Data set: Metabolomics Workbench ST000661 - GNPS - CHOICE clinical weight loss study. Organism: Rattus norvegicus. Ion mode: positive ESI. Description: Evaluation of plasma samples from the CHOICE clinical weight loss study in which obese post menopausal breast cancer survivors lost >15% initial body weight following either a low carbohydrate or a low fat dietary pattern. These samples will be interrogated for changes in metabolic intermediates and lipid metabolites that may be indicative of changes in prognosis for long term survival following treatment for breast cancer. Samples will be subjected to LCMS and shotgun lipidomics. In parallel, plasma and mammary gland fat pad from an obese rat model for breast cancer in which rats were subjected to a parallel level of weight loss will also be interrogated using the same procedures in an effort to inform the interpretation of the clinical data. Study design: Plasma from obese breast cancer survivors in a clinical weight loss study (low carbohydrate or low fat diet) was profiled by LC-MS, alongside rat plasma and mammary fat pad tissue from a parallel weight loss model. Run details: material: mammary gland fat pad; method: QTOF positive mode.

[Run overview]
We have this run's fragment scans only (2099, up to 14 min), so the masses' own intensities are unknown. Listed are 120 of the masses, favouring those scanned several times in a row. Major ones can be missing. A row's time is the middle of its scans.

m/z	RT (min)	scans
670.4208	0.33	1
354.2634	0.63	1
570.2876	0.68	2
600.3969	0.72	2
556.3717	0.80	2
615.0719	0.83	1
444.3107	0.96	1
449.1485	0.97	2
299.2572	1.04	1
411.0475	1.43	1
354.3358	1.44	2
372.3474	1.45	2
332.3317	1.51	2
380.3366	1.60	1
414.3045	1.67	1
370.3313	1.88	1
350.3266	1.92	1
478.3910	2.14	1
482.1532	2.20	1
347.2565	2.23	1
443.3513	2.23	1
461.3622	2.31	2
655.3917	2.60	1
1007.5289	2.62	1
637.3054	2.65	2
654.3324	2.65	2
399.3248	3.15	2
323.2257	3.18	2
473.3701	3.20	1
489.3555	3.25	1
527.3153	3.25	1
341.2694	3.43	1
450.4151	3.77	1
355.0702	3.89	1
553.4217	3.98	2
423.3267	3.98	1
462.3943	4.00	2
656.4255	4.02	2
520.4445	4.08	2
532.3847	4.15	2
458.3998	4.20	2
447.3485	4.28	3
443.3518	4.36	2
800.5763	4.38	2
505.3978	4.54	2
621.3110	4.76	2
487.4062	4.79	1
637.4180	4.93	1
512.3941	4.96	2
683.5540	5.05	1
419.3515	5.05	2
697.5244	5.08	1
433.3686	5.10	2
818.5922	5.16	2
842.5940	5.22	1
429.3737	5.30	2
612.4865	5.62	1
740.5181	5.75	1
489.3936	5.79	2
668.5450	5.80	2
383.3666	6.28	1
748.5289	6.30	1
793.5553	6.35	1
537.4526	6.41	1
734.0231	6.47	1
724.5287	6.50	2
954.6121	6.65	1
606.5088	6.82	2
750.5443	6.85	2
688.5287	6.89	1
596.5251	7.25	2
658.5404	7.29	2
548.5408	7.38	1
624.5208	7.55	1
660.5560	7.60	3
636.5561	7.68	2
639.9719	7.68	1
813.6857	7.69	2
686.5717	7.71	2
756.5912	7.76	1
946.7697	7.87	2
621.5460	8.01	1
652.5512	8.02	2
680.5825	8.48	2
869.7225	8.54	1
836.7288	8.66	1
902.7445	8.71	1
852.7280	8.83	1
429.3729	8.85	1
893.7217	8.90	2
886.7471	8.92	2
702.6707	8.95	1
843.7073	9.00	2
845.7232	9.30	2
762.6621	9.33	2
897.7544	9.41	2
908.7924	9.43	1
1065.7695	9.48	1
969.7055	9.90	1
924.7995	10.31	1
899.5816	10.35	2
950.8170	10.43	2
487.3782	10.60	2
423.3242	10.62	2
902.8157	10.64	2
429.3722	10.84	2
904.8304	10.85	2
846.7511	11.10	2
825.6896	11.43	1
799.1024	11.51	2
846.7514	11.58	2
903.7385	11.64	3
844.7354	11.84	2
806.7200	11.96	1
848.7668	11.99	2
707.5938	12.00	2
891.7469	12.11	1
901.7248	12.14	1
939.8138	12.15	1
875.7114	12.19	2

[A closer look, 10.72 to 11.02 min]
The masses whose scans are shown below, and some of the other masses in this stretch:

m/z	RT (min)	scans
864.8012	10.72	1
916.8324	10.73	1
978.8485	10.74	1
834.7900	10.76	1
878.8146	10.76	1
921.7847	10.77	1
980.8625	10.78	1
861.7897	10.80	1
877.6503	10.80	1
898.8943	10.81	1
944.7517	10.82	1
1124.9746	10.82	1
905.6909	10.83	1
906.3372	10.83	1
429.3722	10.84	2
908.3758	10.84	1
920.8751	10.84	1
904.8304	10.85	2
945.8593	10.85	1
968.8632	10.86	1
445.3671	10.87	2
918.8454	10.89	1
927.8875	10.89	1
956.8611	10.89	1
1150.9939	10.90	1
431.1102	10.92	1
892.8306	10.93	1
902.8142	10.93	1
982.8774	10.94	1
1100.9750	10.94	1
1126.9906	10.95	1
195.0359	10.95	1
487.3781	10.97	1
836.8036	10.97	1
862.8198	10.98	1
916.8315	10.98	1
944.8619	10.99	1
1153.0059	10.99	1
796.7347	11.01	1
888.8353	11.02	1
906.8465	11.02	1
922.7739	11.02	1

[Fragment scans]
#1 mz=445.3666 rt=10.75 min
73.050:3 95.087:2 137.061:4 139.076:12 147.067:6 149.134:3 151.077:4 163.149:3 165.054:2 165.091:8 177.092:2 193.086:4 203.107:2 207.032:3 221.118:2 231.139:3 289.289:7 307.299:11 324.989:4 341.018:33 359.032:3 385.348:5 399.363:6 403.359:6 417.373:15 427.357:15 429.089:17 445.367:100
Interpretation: Likely siloxane background ion.

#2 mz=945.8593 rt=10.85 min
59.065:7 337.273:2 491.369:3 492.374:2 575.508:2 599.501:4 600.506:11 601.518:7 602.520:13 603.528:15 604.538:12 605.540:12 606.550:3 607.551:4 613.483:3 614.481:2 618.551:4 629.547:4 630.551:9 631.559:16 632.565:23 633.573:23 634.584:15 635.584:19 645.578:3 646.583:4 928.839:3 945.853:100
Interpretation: Ion formula probably C60H114NO6+. What was isolated is the M+1 isotope of that ion.

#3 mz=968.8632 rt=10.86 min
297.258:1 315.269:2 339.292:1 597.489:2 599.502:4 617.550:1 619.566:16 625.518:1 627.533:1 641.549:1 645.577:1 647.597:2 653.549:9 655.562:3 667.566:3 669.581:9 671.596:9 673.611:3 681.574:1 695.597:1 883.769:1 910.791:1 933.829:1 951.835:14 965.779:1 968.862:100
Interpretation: triacylglycerol; TG 59:5; C62H110O6; [M+NH4]+.
Peaks:
  968.862 = C62H114NO6+ precursor
  951.835 = C62H111O6+ (NH3 lost)
  933.829 = C62H109O5+ (H2O + NH3 lost)
  910.791 = C58H104NO6+ (C4H10 lost)
  695.597 = C46H79O4+
  673.611 = C44H81O4+
  671.596 = C44H79O4+
  669.581 = C44H77O4+
  667.566 = C44H75O4+
  655.562 = C43H75O4+
  653.549 = C43H73O4+
  647.597 = C42H79O4+
  641.549 = C42H73O4+
  627.533 = C41H71O4+
  625.518 = C41H69O4+
  619.566 = C40H75O4+
  617.550 = C40H73O4+
  599.502 = C39H67O4+
  597.489 = C39H65O4+
  315.269 = C22H35O+
  297.258 = C22H33+

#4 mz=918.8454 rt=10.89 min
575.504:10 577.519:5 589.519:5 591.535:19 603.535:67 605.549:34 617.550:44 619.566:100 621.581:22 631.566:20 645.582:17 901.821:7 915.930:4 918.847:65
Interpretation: [M+NH4]+ of TG 55:2, C58H108O6 (rule-based lipid annotation).
Peaks:
  918.847 = C58H112NO6+ precursor
  901.821 = C58H109O6+ (NH3 lost)
  645.582 = C42H77O4+
  631.566 = C41H75O4+
  621.581 = C40H77O4+
  619.566 = C40H75O4+
  617.550 = C40H73O4+
  605.549 = C39H73O4+
  603.535 = C39H71O4+
  591.535 = C38H71O4+
  589.519 = C38H69O4+
  577.519 = C37H69O4+
  575.504 = C37H67O4+

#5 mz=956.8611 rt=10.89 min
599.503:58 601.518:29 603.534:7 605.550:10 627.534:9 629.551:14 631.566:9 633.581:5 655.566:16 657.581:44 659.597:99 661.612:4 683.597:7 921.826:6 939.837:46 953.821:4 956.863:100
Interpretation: [M+NH4]+ of TG 58:4, C61H110O6 (rule-based lipid annotation). Only the total of carbons and double bonds is known.
Peaks:
  956.863 = C61H114NO6+ precursor
  939.837 = C61H111O6+ (NH3 lost)
  921.826 = C61H109O5+ (H2O + NH3 lost)
  683.597 = C45H79O4+
  661.612 = C43H81O4+
  659.597 = C43H79O4+
  657.581 = C43H77O4+
  655.566 = C43H75O4+
  633.581 = C41H77O4+
  631.566 = C41H75O4+
  629.551 = C41H73O4+
  627.534 = C41H71O4+
  605.550 = C39H73O4+
  603.534 = C39H71O4+
  601.518 = C39H69O4+
  599.503 = C39H67O4+

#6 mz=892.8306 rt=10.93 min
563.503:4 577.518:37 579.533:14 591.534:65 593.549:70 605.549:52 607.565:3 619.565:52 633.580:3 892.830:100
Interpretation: Level 3: TG 53:1 | C56H106O6 | [M+NH4]+. Only the total of carbons and double bonds is known.
Peaks:
  892.830 = C56H110NO6+ precursor
  633.580 = C41H77O4+
  619.565 = C40H75O4+
  607.565 = C39H75O4+
  605.549 = C39H73O4+
  593.549 = C38H73O4+
  591.534 = C38H71O4+
  579.533 = C37H71O4+
  577.518 = C37H69O4+
  563.503 = C36H67O4+

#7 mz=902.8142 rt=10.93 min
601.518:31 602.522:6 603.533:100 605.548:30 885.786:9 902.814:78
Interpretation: [M+NH4]+ of TG 54:3, C57H104O6 (rule-based lipid annotation).
Peaks:
  902.814 = C57H108NO6+ precursor
  885.786 = C57H105O6+ (NH3 lost)
  605.548 = C39H73O4+
  603.533 = C39H71O4+
  601.518 = C39H69O4+

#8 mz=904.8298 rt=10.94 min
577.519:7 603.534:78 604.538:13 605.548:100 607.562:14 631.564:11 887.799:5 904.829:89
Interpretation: [M+NH4]+ of TG 54:2, C57H106O6 (rule-based lipid annotation). Only the total of carbons and double bonds is known.
Peaks:
  904.829 = C57H110NO6+ precursor
  631.564 = C41H75O4+
  607.562 = C39H75O4+
  605.548 = C39H73O4+
  603.534 = C39H71O4+
  577.519 = C37H69O4+

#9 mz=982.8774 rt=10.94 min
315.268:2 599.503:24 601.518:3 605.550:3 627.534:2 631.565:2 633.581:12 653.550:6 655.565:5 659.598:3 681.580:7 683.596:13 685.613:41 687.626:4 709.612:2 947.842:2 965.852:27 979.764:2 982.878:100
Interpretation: Level 3: TG 60:5 | C63H112O6 | [M+NH4]+. Sum composition; the individual chains are not resolved.
Peaks:
  982.878 = C63H116NO6+ precursor
  965.852 = C63H113O6+ (NH3 lost)
  947.842 = C63H111O5+ (H2O + NH3 lost)
  709.612 = C47H81O4+
  687.626 = C45H83O4+
  685.613 = C45H81O4+
  683.596 = C45H79O4+
  681.580 = C45H77O4+
  659.598 = C43H79O4+
  655.565 = C43H75O4+
  653.550 = C43H73O4+
  633.581 = C41H77O4+
  631.565 = C41H75O4+
  627.534 = C41H71O4+
  605.550 = C39H73O4+
  601.518 = C39H69O4+
  599.503 = C39H67O4+
  315.268 = C22H35O+

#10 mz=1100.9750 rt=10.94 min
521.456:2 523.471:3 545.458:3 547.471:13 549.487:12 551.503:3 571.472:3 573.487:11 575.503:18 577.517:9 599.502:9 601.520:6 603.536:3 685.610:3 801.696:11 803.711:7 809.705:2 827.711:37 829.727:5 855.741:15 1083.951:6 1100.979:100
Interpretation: Ion formula probably C69H130NO8+.
Peaks:
  1100.979 = C69H130NO8+ precursor
  1083.951 = C69H127O8+ (NH3 lost)
  855.741 = C55H99O6+
  829.727 = C53H97O6+
  827.711 = C53H95O6+
  803.711 = C51H95O6+
  801.696 = C51H93O6+
  685.610 = C45H81O4+
Ranked candidates for C69H126O8 [M+NH4]+:
  CCCC=CCC=CCCCCCCCC(=O)OC(COC(=O)CCCCCCCC=CCCCCCC)COC(=O)CCCCCC(CCCCCCCCCCC)OC(=O)CCCCCCCCCCCCCCC (in silico) 7%
  CCCC=CCC=CCCCCCCCC(=O)OC(COC(=O)CCCCCCCC=CCCCCCC)COC(=O)CCCCCCCC(CCCCCCCCC)OC(=O)CCCCCCCCCCCCCCC (in silico) 3%
  not listed 90%

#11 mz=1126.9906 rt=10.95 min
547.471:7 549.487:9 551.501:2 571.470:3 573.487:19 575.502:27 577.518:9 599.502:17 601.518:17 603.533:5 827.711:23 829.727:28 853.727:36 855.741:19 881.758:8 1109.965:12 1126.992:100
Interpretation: Ion formula probably C71H132NO8+. Class: Glycerolipids.
Peaks:
  1126.992 = C71H132NO8+ precursor
  1109.965 = C71H129O8+ (NH3 lost)
  881.758 = C57H101O6+
  855.741 = C55H99O6+
  853.727 = C55H97O6+
  829.727 = C53H97O6+
  827.711 = C53H95O6+

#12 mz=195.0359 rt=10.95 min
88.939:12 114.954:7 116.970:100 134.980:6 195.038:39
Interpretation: Likely inorganic or metal-containing ion.

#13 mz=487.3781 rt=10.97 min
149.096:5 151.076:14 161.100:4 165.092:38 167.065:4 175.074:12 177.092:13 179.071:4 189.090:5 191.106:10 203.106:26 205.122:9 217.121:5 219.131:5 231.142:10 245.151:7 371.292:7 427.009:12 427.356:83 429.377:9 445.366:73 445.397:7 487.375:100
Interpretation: The ion is C31H51O4+. Class: Prenol lipids.
Peaks:
  487.375 = C31H51O4+ precursor
  445.366 = C29H49O3+ (C2H2O lost)
  427.356 = C29H47O2+ (C2H4O2 lost)
  205.122 = C13H17O2+
  203.106 = C13H15O2+
  191.106 = C12H15O2+
  189.090 = C12H13O2+
  179.071 = C10H11O3+
  177.092 = C11H13O2+
  165.092 = C10H13O2+
  151.076 = C9H11O2+
  149.096 = C10H13O+

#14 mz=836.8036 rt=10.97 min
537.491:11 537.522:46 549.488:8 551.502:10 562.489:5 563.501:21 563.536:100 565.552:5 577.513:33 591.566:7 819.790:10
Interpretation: Ion formula probably C53H106NO5+.
Peaks:
  563.536 = C37H71O3+
  551.502 = C35H67O4+
  537.522 = C35H69O3+
  537.491 = C34H65O4+

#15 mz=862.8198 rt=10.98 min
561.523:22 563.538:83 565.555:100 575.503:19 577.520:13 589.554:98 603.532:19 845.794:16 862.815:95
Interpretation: Level 3: C55H104O5 | [M+NH4]+ | TG O-52:2 or isomer. Only the total of carbons and double bonds is known. Belongs to ether triacylglycerol.
Peaks:
  862.815 = C55H108NO5+ precursor
  845.794 = C55H105O5+ (NH3 lost)
  589.554 = C39H73O3+
  565.555 = C37H73O3+
  563.538 = C37H71O3+
  561.523 = C37H69O3+

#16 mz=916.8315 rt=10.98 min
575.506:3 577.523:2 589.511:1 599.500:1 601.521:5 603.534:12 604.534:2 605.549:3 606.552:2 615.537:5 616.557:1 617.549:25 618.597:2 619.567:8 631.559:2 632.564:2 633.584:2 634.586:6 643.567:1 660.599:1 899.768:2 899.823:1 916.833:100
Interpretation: triacylglycerol; TG 55:3; C58H106O6; [M+NH4]+. Only the total of carbons and double bonds is known.
Peaks:
  916.833 = C58H110NO6+ precursor
  643.567 = C42H75O4+
  633.584 = C41H77O4+
  632.564 = C40H74NO4+
  619.567 = C40H75O4+
  617.549 = C40H73O4+
  615.537 = C40H71O4+
  605.549 = C39H73O4+
  604.534 = C38H70NO4+
  603.534 = C39H71O4+
  601.521 = C39H69O4+
  577.523 = C37H69O4+
  575.506 = C37H67O4+

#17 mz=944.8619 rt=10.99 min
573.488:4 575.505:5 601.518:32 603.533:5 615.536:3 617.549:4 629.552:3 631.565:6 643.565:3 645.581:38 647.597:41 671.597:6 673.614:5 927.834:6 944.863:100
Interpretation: Lipid: TG 57:3 (C60H110O6, [M+NH4]+). Only the total of carbons and double bonds is known.
Peaks:
  944.863 = C60H114NO6+ precursor
  927.834 = C60H111O6+ (NH3 lost)
  673.614 = C44H81O4+
  671.597 = C44H79O4+
  647.597 = C42H79O4+
  645.581 = C42H77O4+
  643.565 = C42H75O4+
  631.565 = C41H75O4+
  629.552 = C41H73O4+
  617.549 = C40H73O4+
  615.536 = C40H71O4+
  603.533 = C39H71O4+
  601.518 = C39H69O4+
  575.505 = C37H67O4+
  573.488 = C37H65O4+

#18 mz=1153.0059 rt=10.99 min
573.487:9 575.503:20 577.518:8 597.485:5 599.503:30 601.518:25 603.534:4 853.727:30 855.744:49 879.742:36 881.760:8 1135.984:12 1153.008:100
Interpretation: Likely formula C73H130O8 ([M+NH4]+, ion C73H134NO8+). Class: Glycerolipids.
Peaks:
  1153.008 = C73H134NO8+ precursor
  1135.984 = C73H131O8+ (NH3 lost)
  881.760 = C57H101O6+
  879.742 = C57H99O6+
  855.744 = C55H99O6+
  853.727 = C55H97O6+

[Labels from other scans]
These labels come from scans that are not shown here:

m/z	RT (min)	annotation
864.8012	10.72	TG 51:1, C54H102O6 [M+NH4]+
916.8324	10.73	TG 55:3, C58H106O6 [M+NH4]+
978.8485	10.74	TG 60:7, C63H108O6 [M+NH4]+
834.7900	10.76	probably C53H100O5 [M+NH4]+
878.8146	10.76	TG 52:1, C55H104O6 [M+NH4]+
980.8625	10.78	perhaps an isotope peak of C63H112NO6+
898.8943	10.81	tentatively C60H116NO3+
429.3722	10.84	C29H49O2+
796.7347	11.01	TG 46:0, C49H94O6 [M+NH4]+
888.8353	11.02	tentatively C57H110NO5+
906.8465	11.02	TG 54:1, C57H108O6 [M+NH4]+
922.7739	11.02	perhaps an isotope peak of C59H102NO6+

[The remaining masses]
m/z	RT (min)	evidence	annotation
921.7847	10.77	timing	probably [M+Na]+ of the molecule that gives 916.8324 (TG 55:3)
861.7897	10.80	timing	probably [M+H]+ of the molecule that gives 878.8146 (TG 52:1)
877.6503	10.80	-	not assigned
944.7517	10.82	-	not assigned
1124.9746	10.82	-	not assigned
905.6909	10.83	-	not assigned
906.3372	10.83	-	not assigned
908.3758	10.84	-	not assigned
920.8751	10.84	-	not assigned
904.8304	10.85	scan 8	TG 54:2, C57H106O6 [M+NH4]+
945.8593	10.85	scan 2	perhaps an isotope peak of C60H114NO6+
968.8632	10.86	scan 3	TG 59:5, C62H110O6 [M+NH4]+
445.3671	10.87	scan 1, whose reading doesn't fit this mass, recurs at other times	not assigned (perhaps background, or a peak's tail)
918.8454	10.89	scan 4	TG 55:2, C58H108O6 [M+NH4]+
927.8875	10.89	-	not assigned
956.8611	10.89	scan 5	TG 58:4, C61H110O6 [M+NH4]+
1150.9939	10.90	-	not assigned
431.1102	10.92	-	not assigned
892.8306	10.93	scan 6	TG 53:1, C56H106O6 [M+NH4]+
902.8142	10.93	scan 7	TG 54:3, C57H104O6 [M+NH4]+
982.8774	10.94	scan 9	TG 60:5, C63H112O6 [M+NH4]+
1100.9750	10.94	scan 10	tentatively C69H130NO8+
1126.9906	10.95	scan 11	tentatively C71H132NO8+
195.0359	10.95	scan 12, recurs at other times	probably an inorganic or metal-containing ion (perhaps background, or a peak's tail)
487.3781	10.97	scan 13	C31H51O4+
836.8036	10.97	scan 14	tentatively C53H106NO5+
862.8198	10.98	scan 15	tentatively TG O-52:2 or an isomer, C55H104O5 [M+NH4]+
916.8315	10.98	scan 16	TG 55:3, C58H106O6 [M+NH4]+
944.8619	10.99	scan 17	TG 57:3, C60H110O6 [M+NH4]+
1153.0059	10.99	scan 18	probably C73H130O8 [M+NH4]+

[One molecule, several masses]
- At 10.73 min, 2 masses probably come from one molecule, TG 55:3 (C58H106O6): 916.8324 [M+NH4]+ and 921.7847 [M+Na]+.
- At 10.76 min, 2 masses probably come from one molecule, TG 52:1 (C55H104O6): 878.8146 [M+NH4]+ and 861.7897 [M+H]+.